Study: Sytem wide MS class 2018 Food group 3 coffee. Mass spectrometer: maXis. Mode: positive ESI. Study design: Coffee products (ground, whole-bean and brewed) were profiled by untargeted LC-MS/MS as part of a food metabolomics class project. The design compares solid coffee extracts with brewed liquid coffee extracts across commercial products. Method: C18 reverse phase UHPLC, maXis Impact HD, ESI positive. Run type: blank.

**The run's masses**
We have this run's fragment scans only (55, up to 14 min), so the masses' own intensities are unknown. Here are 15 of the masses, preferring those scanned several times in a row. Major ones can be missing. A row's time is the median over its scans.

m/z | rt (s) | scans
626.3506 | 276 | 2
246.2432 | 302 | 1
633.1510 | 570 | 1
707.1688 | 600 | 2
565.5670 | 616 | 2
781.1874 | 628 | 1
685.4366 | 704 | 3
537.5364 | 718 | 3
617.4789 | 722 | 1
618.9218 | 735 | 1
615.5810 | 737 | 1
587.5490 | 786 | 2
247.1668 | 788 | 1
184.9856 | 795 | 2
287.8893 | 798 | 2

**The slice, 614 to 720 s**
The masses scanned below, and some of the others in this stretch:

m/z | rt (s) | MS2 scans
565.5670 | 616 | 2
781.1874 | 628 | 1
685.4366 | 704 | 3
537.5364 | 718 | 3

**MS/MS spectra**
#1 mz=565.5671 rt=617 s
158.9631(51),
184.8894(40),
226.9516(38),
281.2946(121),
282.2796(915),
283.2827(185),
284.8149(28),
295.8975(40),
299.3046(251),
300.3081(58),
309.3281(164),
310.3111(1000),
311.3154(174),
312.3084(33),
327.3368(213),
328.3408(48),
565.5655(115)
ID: Tentatively N-[2-(hexadecanoylamino)ethyl]octadecanamide, CCCCCCCCCCCCCCCCCC(=O)NCCNC(=O)CCCCCCCCCCCCCCC or a related isomer (C36H72N2O2, [M+H]+).
Assigned peaks: 565.5655: C36H73N2O2+ (precursor); 327.3368: C20H43N2O+; 310.3111: C20H40NO+; 299.3046: C18H39N2O+; 282.2796: C18H36NO+; 281.2946: C18H37N2+

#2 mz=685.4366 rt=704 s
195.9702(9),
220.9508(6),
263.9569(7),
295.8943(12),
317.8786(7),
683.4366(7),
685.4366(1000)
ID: Ion formula C42H63NaO4P+; adduct and structure open. Another ion of the same compound would help confirm this.

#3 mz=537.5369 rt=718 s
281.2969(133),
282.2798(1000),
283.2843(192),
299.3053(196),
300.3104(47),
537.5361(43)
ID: Tentatively N-[2-(hexadecanoylamino)ethyl]hexadecanamide, CCCCCCCCCCCCCCCC(=O)NCCNC(=O)CCCCCCCCCCCCCCC or a related isomer (C34H68N2O2, [M+H]+). Likely class: Fatty Acyls.
Assigned peaks: 537.5361: C34H69N2O2+ (precursor); 299.3053: C18H39N2O+; 282.2798: C18H36NO+

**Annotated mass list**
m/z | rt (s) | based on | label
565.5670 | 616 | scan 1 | tentatively N-[2-(hexadecanoylamino)ethyl]octadecanamide or an isomer, C36H72N2O2 [M+H]+, usually a lab contaminant
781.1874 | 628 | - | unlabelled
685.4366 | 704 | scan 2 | probably C42H63NaO4P+
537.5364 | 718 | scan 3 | tentatively N-[2-(hexadecanoylamino)ethyl]hexadecanamide or an isomer, C34H68N2O2 [M+H]+, usually a lab contaminant